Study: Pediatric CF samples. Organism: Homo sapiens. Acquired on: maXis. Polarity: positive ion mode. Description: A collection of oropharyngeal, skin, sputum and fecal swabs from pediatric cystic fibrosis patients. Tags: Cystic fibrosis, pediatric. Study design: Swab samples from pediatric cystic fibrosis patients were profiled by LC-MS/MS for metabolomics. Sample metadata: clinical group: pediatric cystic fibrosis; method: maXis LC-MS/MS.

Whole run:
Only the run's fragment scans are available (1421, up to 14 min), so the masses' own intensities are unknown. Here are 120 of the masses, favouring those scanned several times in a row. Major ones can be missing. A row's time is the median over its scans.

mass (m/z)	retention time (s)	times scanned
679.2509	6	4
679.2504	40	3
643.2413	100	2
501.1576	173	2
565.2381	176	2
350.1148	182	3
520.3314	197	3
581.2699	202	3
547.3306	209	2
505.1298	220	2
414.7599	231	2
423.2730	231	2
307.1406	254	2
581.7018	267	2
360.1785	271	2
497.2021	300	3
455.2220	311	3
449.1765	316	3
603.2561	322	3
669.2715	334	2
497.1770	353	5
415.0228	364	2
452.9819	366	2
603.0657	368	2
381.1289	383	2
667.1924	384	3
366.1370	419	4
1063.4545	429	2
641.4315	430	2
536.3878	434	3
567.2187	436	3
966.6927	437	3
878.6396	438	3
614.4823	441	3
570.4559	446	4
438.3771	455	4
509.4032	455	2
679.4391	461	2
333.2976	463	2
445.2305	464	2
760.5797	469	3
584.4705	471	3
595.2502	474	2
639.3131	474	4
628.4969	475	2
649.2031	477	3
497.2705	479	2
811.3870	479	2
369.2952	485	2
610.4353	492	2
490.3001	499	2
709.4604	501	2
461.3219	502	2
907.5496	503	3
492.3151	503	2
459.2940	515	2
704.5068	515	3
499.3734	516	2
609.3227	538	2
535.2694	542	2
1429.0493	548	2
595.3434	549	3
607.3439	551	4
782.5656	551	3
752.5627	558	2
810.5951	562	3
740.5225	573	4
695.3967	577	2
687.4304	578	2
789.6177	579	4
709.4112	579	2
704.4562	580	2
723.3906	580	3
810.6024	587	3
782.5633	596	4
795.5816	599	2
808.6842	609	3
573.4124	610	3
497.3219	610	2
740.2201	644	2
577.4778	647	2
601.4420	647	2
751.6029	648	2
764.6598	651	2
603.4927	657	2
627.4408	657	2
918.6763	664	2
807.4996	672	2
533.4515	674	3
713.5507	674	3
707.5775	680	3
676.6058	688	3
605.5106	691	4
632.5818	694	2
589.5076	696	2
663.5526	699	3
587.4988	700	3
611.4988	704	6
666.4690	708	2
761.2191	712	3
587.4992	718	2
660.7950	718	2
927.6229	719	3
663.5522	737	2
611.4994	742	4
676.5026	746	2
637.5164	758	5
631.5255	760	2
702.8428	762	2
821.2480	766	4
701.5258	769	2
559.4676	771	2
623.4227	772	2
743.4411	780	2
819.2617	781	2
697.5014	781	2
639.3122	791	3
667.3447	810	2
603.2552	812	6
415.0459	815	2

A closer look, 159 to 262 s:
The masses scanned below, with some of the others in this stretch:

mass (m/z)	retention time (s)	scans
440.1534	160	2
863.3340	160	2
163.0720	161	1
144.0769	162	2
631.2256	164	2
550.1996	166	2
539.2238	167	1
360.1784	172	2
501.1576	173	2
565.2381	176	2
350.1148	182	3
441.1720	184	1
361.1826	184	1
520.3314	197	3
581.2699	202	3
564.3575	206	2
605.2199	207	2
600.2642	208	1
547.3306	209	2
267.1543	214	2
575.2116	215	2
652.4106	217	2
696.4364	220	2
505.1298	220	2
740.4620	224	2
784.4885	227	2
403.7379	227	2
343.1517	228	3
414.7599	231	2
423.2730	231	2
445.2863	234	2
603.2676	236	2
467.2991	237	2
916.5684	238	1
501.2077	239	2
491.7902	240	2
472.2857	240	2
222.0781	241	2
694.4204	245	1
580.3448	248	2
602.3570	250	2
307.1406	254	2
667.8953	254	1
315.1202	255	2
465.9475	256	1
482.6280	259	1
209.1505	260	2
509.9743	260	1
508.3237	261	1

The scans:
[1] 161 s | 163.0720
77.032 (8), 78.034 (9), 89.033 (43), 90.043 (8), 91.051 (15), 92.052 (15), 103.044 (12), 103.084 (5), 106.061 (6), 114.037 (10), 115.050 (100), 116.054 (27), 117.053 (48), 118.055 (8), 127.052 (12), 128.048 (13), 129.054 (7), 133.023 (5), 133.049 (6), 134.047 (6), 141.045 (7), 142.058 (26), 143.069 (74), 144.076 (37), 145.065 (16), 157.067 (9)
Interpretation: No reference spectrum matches. No confident formula. Precursor loses 2 H2O to 127.052. Low-mass fragments fit 115.050 C4H7N2O2+.

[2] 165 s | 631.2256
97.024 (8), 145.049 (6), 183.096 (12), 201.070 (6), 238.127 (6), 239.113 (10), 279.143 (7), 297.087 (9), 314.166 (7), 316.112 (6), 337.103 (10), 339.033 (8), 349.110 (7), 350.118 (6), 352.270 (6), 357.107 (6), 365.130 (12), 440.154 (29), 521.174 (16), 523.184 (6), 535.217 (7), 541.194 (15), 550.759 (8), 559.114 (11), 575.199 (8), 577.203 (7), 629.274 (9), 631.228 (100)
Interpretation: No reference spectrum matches. No confident formula.

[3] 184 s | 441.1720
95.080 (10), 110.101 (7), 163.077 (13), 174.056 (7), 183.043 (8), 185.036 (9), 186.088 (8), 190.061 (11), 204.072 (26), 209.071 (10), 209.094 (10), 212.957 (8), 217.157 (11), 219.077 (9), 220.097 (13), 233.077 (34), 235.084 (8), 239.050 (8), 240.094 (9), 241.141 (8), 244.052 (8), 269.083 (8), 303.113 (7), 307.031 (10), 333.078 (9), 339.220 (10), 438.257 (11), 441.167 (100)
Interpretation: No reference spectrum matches. No confident formula.

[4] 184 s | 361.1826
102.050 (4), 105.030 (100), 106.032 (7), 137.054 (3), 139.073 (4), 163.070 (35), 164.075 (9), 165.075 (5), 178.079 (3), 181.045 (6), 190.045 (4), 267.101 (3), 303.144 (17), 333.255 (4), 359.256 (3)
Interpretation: Tentative composition C20H26NO5+. The selected precursor is its M+1 isotope peak.

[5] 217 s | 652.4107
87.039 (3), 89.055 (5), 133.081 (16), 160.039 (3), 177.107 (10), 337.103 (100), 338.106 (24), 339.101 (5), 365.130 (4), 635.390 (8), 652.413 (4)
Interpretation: Ion formula C28H62NO15+; adduct and structure open. A better scan would help confirm this.

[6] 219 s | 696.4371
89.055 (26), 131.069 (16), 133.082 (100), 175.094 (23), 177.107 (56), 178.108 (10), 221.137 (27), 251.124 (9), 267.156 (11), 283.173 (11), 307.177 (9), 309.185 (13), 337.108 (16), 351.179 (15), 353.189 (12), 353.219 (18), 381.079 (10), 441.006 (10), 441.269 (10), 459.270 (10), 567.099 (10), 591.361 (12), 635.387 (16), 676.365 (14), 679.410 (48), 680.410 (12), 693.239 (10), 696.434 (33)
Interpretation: Ion formula C30H66NO16+; adduct and structure open. A better scan would help confirm this.

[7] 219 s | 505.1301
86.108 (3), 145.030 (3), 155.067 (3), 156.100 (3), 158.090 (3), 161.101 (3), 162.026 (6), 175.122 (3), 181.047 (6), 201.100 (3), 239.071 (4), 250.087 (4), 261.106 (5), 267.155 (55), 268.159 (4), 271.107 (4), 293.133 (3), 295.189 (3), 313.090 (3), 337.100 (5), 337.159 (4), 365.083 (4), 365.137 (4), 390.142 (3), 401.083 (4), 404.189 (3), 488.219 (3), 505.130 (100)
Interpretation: Tentative composition C22H26NaO12+. A better scan would help confirm this.

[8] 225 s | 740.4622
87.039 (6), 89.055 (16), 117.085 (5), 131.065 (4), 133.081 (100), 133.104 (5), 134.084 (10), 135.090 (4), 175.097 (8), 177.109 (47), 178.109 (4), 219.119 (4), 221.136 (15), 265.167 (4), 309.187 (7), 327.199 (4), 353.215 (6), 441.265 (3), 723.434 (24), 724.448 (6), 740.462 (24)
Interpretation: Tentative composition C32H70NO17+. A better scan would help confirm this. Some main peaks are unassigned, so the spectrum may be mixed.

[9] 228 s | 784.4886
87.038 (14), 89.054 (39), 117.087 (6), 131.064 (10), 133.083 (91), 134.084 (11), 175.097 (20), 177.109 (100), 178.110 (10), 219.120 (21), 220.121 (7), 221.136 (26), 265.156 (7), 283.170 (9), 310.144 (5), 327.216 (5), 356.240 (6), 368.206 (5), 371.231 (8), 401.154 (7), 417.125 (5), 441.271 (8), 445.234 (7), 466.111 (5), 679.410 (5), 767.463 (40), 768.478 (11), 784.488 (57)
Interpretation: Tentative composition C34H74NO18+. A better scan would help confirm this. Some main peaks are unassigned, so the spectrum may be mixed.

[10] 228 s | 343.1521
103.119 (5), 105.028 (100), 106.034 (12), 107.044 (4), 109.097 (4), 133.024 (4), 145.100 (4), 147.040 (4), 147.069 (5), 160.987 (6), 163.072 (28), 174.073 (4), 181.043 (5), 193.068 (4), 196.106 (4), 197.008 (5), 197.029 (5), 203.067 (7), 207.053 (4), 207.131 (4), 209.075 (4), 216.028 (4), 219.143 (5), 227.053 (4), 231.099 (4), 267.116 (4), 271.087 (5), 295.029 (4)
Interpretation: Tentative composition C20H23O5+. Some main peaks are unassigned, so the spectrum may be mixed.

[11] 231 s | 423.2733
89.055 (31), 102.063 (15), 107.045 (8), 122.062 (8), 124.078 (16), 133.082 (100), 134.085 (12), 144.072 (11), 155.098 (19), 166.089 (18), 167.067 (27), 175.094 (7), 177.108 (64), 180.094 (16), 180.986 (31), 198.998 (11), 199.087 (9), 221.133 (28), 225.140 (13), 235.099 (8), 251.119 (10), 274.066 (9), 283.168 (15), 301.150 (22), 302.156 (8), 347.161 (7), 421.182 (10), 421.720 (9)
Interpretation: Tentative composition C24H39O6+. A better scan would help confirm this. Some main peaks are unassigned, so the spectrum may be mixed.

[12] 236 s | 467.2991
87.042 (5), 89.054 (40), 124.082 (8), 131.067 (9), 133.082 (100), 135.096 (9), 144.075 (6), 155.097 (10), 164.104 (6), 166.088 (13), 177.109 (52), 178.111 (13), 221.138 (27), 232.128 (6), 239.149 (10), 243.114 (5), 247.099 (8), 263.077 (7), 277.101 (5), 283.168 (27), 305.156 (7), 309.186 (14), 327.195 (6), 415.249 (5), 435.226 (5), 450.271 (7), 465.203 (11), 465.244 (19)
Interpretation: Tentative composition C26H43O7+. A better scan would help confirm this. Some main peaks are unassigned, so the spectrum may be mixed.

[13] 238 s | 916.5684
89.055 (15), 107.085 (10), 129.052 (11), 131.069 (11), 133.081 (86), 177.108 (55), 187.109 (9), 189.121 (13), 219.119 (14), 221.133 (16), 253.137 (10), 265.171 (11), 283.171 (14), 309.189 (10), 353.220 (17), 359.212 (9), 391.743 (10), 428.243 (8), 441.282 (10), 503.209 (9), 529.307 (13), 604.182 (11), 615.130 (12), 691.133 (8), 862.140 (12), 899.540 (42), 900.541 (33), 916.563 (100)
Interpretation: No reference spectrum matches. No confident formula. Precursor loses NH3 to 899.540. Low-mass fragments fit 107.085 C8H11+.

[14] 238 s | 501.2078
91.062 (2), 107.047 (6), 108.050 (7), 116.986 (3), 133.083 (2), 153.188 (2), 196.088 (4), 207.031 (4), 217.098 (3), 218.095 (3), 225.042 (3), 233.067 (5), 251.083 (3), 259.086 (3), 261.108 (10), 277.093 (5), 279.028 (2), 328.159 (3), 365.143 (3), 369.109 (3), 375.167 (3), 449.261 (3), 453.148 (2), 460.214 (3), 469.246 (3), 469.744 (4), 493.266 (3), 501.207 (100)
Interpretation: Tentative composition C25H34NaO9+. A better scan would help confirm this.

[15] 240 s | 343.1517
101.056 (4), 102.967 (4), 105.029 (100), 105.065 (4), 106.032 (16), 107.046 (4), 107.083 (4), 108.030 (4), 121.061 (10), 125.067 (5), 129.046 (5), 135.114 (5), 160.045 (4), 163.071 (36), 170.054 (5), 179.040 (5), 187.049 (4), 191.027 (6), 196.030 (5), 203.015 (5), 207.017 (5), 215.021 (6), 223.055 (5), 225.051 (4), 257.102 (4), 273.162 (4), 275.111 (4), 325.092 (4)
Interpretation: Tentative composition C20H23O5+. Some main peaks are unassigned, so the spectrum may be mixed.

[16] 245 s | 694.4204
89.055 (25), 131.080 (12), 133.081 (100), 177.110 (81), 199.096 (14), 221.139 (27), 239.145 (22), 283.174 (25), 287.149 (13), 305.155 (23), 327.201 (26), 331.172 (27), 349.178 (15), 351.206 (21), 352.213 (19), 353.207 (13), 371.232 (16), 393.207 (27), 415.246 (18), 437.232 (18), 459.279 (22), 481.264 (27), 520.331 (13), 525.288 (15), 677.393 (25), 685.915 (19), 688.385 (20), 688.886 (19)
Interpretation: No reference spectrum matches. No confident formula. Precursor loses NH3 to 677.393. Low-mass fragments fit 131.080 C5H11N2O2+.

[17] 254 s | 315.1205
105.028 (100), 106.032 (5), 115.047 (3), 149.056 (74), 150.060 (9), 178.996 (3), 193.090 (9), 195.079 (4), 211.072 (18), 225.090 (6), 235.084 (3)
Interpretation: Ion formula C18H19O5+; adduct and structure open. Some main peaks are unassigned, so the spectrum may be mixed.

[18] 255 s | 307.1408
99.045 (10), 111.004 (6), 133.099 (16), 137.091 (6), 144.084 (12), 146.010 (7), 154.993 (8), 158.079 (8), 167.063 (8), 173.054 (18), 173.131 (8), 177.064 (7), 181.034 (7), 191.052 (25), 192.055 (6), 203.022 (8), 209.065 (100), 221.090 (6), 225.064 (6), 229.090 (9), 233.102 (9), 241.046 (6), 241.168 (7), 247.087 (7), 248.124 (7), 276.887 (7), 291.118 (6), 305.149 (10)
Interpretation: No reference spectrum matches. No confident formula. Low-mass fragments fit 173.131 C13H17+, 173.054 C6H9N2O4+.

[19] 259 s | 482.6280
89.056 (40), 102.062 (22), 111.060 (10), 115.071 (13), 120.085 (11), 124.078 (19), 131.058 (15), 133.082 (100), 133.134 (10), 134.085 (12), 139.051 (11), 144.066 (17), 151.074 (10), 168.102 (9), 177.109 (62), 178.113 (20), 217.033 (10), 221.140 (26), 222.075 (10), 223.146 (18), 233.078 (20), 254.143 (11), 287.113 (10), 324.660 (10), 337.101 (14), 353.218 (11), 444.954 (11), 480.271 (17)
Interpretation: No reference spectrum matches. No confident formula. Low-mass fragments fit 168.102 C9H14NO2+, 133.134 C6H17N2O+.

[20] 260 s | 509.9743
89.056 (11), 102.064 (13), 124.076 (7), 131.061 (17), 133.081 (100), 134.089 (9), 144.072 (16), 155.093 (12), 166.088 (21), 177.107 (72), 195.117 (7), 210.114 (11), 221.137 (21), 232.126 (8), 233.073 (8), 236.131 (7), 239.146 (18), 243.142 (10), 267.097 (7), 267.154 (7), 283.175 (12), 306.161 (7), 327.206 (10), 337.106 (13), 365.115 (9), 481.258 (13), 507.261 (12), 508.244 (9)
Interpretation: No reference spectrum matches. No confident formula. Low-mass fragments fit 131.061 C8H7N2+, 124.076 C7H10NO+.

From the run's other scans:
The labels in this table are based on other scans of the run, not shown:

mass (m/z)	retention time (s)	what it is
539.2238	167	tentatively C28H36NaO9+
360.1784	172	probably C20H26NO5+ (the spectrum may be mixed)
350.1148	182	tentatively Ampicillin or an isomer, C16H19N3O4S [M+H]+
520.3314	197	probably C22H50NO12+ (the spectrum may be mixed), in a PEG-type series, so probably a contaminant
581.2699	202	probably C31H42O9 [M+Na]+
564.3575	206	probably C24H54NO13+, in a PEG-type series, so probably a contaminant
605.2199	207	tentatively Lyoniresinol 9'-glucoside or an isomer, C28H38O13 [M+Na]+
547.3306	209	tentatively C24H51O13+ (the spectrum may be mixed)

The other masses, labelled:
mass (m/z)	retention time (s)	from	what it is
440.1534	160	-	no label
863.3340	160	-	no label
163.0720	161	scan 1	no label
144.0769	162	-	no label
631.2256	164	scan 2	no label
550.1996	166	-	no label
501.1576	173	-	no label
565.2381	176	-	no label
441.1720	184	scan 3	no label
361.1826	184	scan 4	perhaps an isotope peak of C20H26NO5+
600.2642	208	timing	probably [M+NH4]+ of the molecule that gives 605.2199 (tentatively Lyoniresinol 9'-glucoside or an isomer)
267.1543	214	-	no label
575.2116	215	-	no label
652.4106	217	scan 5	probably C28H62NO15+, in a PEG-type series, so probably a contaminant
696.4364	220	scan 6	probably C30H66NO16+, in a PEG-type series, so probably a contaminant
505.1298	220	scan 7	tentatively C22H26NaO12+
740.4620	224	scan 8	tentatively C32H70NO17+ (the spectrum may be mixed), in a PEG-type series, so probably a contaminant
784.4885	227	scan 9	tentatively C34H74NO18+ (the spectrum may be mixed), in a PEG-type series, so probably a contaminant
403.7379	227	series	likely an ethoxylated polymer, one of a series 44.026 Da apart in neutral mass
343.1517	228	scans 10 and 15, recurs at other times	tentatively C20H23O5+ (the spectrum may be mixed) (perhaps background, or a peak's tail)
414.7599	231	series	likely an ethoxylated polymer, one of a series 44.026 Da apart in neutral mass
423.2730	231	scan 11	tentatively C24H39O6+ (the spectrum may be mixed), in a PEG-type series, so probably a contaminant
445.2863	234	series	likely an ethoxylated polymer, one of a series 44.026 Da apart in neutral mass
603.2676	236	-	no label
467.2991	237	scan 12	tentatively C26H43O7+ (the spectrum may be mixed), in a PEG-type series, so probably a contaminant
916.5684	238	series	likely an ethoxylated polymer, one of a series 44.026 Da apart in neutral mass
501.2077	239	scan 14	tentatively C25H34NaO9+
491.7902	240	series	likely an ethoxylated polymer, one of a series 44.026 Da apart in neutral mass
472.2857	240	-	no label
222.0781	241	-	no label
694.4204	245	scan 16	no label
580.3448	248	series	likely an ethoxylated polymer, one of a series 44.026 Da apart in neutral mass
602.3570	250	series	likely an ethoxylated polymer, one of a series 44.026 Da apart in neutral mass
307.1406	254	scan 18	no label
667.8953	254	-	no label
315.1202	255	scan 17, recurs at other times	probably C18H19O5+ (the spectrum may be mixed) (perhaps background, or a peak's tail)
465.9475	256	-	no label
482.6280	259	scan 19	no label
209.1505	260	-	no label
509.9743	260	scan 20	no label
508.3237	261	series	likely an ethoxylated polymer, one of a series 44.026 Da apart in neutral mass

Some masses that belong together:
- At 207 s, 2 masses probably come from one molecule, tentatively Lyoniresinol 9'-glucoside or an isomer (C28H38O13): 605.2199 [M+Na]+ and 600.2642 [M+NH4]+.